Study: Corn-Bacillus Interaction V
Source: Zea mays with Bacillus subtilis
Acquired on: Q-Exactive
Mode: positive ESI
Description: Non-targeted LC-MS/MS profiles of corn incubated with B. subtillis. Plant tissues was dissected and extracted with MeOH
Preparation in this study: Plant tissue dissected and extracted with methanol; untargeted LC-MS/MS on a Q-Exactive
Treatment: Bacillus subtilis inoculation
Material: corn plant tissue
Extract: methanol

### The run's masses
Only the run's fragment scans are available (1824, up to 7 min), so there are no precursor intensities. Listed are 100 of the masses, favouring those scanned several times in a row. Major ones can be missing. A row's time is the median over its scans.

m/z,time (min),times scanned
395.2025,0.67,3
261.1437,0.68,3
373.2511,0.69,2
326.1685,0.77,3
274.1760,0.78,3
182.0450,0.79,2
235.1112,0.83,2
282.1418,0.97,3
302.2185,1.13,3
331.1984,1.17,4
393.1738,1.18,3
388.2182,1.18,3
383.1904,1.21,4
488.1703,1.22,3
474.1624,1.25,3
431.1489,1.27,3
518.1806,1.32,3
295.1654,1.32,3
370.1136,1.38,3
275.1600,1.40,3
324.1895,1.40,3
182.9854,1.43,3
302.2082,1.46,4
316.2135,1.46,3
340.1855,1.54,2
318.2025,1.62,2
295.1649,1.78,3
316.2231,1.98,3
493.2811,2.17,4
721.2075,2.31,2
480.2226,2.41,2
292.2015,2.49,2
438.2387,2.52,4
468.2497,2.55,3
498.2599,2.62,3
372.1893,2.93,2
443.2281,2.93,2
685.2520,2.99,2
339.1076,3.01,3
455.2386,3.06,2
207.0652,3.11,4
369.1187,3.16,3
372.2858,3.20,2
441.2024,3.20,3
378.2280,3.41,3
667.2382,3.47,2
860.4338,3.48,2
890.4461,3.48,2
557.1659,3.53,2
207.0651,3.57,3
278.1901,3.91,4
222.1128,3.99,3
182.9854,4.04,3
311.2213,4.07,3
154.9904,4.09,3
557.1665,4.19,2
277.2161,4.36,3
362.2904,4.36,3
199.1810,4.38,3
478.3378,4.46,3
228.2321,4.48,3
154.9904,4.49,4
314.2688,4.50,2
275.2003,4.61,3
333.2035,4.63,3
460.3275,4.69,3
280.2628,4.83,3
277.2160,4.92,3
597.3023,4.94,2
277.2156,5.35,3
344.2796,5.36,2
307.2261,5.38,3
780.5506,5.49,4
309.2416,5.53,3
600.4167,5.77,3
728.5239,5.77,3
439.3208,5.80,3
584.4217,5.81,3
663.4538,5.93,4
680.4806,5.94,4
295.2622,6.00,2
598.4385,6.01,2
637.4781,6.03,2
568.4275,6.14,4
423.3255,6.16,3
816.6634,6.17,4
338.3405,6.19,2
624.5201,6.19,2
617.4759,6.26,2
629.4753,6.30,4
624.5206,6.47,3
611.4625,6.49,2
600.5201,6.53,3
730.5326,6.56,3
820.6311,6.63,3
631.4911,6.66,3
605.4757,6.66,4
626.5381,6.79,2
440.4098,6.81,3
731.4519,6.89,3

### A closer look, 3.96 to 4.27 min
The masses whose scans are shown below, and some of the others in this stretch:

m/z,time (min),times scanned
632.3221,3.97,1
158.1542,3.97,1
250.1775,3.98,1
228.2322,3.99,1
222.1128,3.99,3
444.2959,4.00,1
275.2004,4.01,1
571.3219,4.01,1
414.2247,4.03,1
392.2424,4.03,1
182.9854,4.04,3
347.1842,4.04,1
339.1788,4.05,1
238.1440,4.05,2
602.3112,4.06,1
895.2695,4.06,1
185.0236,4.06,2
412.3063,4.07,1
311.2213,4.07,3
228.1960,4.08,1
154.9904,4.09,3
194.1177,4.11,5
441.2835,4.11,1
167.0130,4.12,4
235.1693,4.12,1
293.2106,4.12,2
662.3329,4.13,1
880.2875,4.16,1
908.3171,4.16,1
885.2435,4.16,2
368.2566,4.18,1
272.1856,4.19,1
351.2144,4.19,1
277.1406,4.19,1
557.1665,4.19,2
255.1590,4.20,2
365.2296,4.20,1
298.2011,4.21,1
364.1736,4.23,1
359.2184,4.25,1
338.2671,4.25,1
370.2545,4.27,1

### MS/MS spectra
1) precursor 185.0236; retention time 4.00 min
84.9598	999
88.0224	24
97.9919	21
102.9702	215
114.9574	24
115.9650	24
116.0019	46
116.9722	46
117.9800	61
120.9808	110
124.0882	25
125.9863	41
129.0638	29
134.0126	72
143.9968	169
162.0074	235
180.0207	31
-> Probably not a sample metabolite as such: calcium adduct ion, CaC5H9N2O3+. Confidence 0.93.

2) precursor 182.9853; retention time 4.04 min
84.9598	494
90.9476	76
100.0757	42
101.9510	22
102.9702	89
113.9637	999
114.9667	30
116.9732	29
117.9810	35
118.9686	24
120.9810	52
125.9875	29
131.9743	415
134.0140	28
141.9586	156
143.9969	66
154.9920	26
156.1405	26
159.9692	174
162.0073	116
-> Likely inorganic or metal-containing ion. Confidence 0.80.

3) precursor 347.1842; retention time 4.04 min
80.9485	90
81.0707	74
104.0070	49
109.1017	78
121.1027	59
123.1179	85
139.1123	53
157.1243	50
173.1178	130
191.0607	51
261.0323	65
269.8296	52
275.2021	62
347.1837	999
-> Best ion formula, uncertain: C20H27O5+. Confidence 0.85.
Annotated peaks: 81.0707 C6H9+; 109.1017 C8H13+; 123.1179 C9H15+; 139.1123 C9H15O+; 173.1178 C9H17O3+ (loss of C11H10O2); 275.2021 C18H27O2+ (loss of C2O3); 347.1837 C20H27O5+ (precursor)

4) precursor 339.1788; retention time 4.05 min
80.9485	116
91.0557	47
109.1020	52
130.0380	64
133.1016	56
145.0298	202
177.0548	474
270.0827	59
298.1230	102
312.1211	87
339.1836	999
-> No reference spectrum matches. No formula scored well. Fragments with one fitting formula: 133.1016 C10H13+, 109.1020 C8H13+.

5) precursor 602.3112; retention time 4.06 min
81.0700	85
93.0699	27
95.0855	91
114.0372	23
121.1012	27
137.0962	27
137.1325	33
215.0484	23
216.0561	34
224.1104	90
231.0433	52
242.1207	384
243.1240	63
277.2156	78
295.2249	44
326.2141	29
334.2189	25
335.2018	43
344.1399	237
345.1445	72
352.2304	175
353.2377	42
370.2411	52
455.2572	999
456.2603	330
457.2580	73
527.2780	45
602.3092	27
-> Best ion formula, uncertain: C28H48N3O9S+. This ion alone may not settle the call. Confidence 0.75.
Annotated peaks: 81.0700 C6H9+; 95.0855 C7H11+; 224.1104 C12H18NOS+; 242.1207 C12H20NO2S+; 277.2156 C18H29O2+; 352.2304 C20H34NO2S+; 527.2780 C26H43N2O7S+ (loss of C2H5NO2); 602.3092 C28H48N3O9S+ (precursor)

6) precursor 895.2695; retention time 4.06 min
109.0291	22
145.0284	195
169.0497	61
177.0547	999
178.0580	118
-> Best ion formula, uncertain: C44H47O20+. Confidence 0.53.
Annotated peaks: 145.0284 C9H5O2+; 169.0497 C8H9O4+; 177.0547 C10H9O3+

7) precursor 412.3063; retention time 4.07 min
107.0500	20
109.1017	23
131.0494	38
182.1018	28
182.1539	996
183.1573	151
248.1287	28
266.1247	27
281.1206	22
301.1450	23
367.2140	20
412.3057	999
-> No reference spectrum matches. Candidate ion formulas, none certain: C23H42NO5+ 0.52.

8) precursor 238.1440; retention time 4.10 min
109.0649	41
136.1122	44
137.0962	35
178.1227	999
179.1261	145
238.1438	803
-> C13H20NO3+; most likely C13H19NO3 as [M+H]+. No structure assigned. Confidence 0.85.
Annotated peaks: 109.0649 C7H9O+ (loss of C6H11NO2); 136.1122 C9H14N+ (loss of C4H6O3); 178.1227 C11H16NO+ (loss of C2H4O2); 238.1438 C13H20NO3+ (precursor)

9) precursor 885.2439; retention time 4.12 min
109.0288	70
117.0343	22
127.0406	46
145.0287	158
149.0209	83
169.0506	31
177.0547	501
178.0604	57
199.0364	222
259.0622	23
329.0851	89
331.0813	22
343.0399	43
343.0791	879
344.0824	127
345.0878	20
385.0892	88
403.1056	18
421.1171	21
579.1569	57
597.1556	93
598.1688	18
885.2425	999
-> [M+Na]+ of C40H46O21; a weak lead is COc1cc(C=CC(=O)OCC2OC(COC(C)=O)(OC3OC(COC(C)=O)C(O)C(OC(C)=O)C3OC(C)=O)C(OC(=O)C=Cc3ccc(O)c(OC)c3)C2O)ccc1O or something close to it. Confidence 0.53. Likely class: Carboxylic acids and derivatives.
Annotated peaks: 109.0288 C6H5O2+; 145.0287 C9H5O2+; 149.0209 C6H6NaO3+; 177.0547 C10H9O3+; 199.0364 C10H8NaO3+; 597.1556 C28H30NaO13+; 885.2425 C40H46NaO21+ (precursor)

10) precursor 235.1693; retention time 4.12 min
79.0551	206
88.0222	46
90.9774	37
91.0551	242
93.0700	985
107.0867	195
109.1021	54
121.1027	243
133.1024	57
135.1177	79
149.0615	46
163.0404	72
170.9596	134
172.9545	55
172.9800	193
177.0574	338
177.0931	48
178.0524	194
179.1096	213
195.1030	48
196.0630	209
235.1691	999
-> C15H23O2+; most likely C15H22O2 as [M+H]+. No structure assigned. Confidence 0.79.
Candidates for C15H22O2 [M+H]+, with the chance of each: C=C(C)C(=O)OCCC1=CCC2CC1C2(C)C, p=0.05; CC1(C)C2CC=C(COC(=O)C3CCC3)C1C2, p=0.04; CC(=CCCC1(C)C2CC3C(C2)C31C)C(=O)O, p=0.03; not listed, p=0.88
Annotated peaks: 79.0551 C6H7+ (loss of C9H16O2); 91.0551 C7H7+ (loss of C8H16O2); 93.0700 C7H9+ (loss of C8H14O2); 107.0867 C8H11+ (loss of C7H12O2); 109.1021 C8H13+ (loss of C7H10O2); 135.1177 C10H15+ (loss of C5H8O2); 235.1691 C15H23O2+ (precursor)

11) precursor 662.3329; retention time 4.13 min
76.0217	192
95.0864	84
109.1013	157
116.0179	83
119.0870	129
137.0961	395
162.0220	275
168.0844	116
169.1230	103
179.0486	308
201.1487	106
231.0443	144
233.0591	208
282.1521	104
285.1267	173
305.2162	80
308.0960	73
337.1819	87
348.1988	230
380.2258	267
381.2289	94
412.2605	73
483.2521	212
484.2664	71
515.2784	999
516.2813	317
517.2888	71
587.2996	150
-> Best ion formula, uncertain: C30H52N3O11S+. Confidence 0.77.
Annotated peaks: 76.0217 C2H6NS+; 95.0864 C7H11+; 109.1013 C8H13+; 137.0961 C9H13O+; 162.0220 C5H8NO3S+; 168.0844 C9H14NS+; 169.1230 C10H17O2+; 201.1487 C11H21O3+; 282.1521 C15H24NO2S+; 305.2162 C16H33O3S+; 348.1988 C20H30NO2S+; 517.2888 C28H41N2O7+; 587.2996 C28H47N2O9S+ (loss of C2H5NO2)

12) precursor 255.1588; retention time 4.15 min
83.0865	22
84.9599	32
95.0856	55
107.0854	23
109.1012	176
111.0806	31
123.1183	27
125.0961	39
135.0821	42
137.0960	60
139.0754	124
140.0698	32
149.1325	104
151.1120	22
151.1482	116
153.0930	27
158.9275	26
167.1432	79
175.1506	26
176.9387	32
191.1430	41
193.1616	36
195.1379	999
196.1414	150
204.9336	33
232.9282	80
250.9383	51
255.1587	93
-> C14H23O4+; most likely C14H22O4 as [M+H]+. No structure assigned. Confidence 0.89.
Annotated peaks: 95.0856 C7H11+ (loss of C7H12O4); 109.1012 C8H13+ (loss of C6H10O4); 137.0960 C9H13O+ (loss of C5H10O3); 139.0754 C8H11O2+ (loss of C6H12O2); 149.1325 C11H17+ (loss of C3H6O4); 151.1482 C11H19+ (loss of C3H4O4); 167.1432 C11H19O+ (loss of C3H4O3); 191.1430 C13H19O+ (loss of CH2O2 + H2O); 195.1379 C12H19O2+ (loss of C2H4O2); 255.1587 C14H23O4+ (precursor)

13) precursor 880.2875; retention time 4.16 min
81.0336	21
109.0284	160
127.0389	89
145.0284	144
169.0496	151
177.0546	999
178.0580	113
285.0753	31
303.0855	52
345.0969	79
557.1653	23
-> Elutes with scan 9, and the two masses fit one molecule, C40H46O21, as [M+Na]+ there and [M+NH4]+ here. [M+NH4]+ of C40H46O21; a weak lead is COc1cc(C=CC(=O)OCC2OC(COC(C)=O)(OC3OC(COC(C)=O)C(O)C(OC(C)=O)C3OC(C)=O)C(OC(=O)C=Cc3ccc(O)c(OC)c3)C2O)ccc1O or something close to it. Confidence 0.53.
Annotated peaks: 109.0284 C6H5O2+; 127.0389 C6H7O3+; 145.0284 C9H5O2+; 169.0496 C8H9O4+; 177.0546 C10H9O3+; 303.0855 C16H15O6+; 345.0969 C18H17O7+

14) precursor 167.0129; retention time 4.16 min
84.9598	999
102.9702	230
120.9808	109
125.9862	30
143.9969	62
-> Likely inorganic or metal-containing ion. Confidence 0.80.

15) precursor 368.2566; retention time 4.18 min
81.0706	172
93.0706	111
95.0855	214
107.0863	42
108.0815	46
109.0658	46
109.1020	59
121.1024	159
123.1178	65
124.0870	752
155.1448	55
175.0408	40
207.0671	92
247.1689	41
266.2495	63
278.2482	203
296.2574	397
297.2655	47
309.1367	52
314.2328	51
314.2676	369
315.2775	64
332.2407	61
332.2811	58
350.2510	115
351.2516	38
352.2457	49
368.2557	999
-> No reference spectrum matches. No formula scored well. Fragments with one fitting formula: 123.1178 C9H15+, 109.1020 C8H13+, 109.0658 C7H9O+, 108.0815 C7H10N+, 107.0863 C8H11+, 95.0855 C7H11+, 93.0706 C7H9+, 81.0706 C6H9+.

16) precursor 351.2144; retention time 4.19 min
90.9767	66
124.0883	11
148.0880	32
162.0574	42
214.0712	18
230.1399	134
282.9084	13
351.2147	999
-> The ion is C20H31O5+. A better scan would help confirm this.

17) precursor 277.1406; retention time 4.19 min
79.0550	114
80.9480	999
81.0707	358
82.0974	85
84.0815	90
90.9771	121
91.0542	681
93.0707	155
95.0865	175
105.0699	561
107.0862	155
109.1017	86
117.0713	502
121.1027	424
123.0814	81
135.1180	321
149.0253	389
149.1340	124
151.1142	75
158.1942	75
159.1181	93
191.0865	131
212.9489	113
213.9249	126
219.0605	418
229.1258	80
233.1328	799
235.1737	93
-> Appears at about the same time as scan 12, and the two masses fit one molecule, C14H22O4, as [M+H]+ there and [M+Na]+ here. From this scan alone: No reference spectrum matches. No formula scored well. Fragments with one fitting formula: 123.0814 C8H11O+, 109.1017 C8H13+, 107.0862 C8H11+, 105.0699 C8H9+, 95.0865 C7H11+, 93.0707 C7H9+, 91.0542 C7H7+, 84.0815 C5H10N+, 81.0707 C6H9+, 79.0550 C6H7+.

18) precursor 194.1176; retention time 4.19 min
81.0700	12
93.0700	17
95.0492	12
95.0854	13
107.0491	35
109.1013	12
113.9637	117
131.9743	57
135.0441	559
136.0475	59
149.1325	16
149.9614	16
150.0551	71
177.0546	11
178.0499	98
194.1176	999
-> C11H16NO2+; most likely C11H15NO2 as [M+H]+. No structure assigned. Confidence 0.73.
Annotated peaks: 107.0491 C7H7O+ (loss of C4H9NO); 135.0441 C8H7O2+ (loss of C3H9N); 150.0551 C8H8NO2+ (loss of C3H8); 194.1176 C11H16NO2+ (precursor)

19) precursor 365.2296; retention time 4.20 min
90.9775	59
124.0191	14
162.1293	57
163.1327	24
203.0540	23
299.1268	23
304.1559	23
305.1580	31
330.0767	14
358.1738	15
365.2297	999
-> Best ion formula, uncertain: C21H33O5+. A better scan would help confirm this.

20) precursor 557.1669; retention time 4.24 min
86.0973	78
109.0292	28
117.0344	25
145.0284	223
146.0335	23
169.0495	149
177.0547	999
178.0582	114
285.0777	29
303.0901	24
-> The ion is C28H29O12+. Confidence 0.91. Likely class: Cinnamic acids and derivatives.
Annotated peaks: 145.0284 C9H5O2+; 169.0495 C8H9O4+; 177.0547 C10H9O3+

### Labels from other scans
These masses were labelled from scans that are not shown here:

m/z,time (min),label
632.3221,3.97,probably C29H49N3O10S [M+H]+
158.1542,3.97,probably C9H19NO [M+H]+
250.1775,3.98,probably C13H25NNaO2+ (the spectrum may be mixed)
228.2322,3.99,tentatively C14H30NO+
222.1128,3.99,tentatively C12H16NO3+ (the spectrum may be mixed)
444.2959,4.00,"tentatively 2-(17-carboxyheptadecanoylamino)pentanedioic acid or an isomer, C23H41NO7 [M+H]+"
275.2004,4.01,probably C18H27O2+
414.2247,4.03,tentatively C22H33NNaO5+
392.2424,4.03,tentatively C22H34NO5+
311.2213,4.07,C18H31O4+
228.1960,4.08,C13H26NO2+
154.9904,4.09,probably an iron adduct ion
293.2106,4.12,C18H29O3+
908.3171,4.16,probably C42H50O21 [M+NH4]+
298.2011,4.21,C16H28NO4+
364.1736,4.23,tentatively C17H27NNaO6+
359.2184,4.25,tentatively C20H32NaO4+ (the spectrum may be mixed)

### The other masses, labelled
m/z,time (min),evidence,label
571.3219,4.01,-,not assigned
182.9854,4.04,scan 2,probably an inorganic or metal-containing ion
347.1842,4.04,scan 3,tentatively C20H27O5+
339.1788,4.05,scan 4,not assigned
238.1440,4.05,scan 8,probably C13H19NO3 [M+H]+
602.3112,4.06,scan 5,tentatively C28H48N3O9S+
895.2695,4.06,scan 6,tentatively C44H47O20+
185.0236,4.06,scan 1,probably a calcium adduct ion
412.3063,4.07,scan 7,not assigned
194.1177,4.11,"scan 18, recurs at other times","probably C11H15NO2 [M+H]+ (perhaps background, or a peak's tail)"
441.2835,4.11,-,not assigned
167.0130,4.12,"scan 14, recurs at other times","probably an inorganic or metal-containing ion (perhaps background, or a peak's tail)"
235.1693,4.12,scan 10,probably C15H22O2 [M+H]+
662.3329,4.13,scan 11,tentatively C30H52N3O11S+
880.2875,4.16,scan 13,"tentatively COc1cc(C=CC(=O)OCC2OC(COC(C)=O)(OC3OC(COC(C)=O)C(O)C(OC(C)=O)C3OC(C)=O)C(OC(=O)C=Cc3ccc(O)c(OC)c3)C2O)ccc1O or an isomer, C40H46O21 [M+NH4]+"
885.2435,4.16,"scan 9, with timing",probably [M+Na]+ of the molecule that gives 880.2875 (C40H46O21)
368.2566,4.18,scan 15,not assigned
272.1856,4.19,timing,probably [M+NH4]+ of the molecule that gives 255.1590 (C14H22O4)
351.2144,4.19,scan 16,probably C20H31O5+
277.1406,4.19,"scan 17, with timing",probably [M+Na]+ of the molecule that gives 255.1590 (C14H22O4)
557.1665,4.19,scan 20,C28H29O12+
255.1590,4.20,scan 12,probably C14H22O4 [M+H]+
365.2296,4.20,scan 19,tentatively C21H33O5+
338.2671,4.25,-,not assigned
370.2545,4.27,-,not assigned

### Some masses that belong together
- At 4.16 min, 2 masses probably come from one molecule, tentatively COc1cc(C=CC(=O)OCC2OC(COC(C)=O)(OC3OC(COC(C)=O)C(O)C(OC(C)=O)C3OC(C)=O)C(OC(=O)C=Cc3ccc(O)c(OC)c3)C2O)ccc1O or an isomer (C40H46O21): 880.2875 [M+NH4]+ and 885.2435 [M+Na]+.
- At 4.20 min, 3 masses probably come from one molecule, C14H22O4: 255.1590 [M+H]+, 277.1406 [M+Na]+ and 272.1856 [M+NH4]+.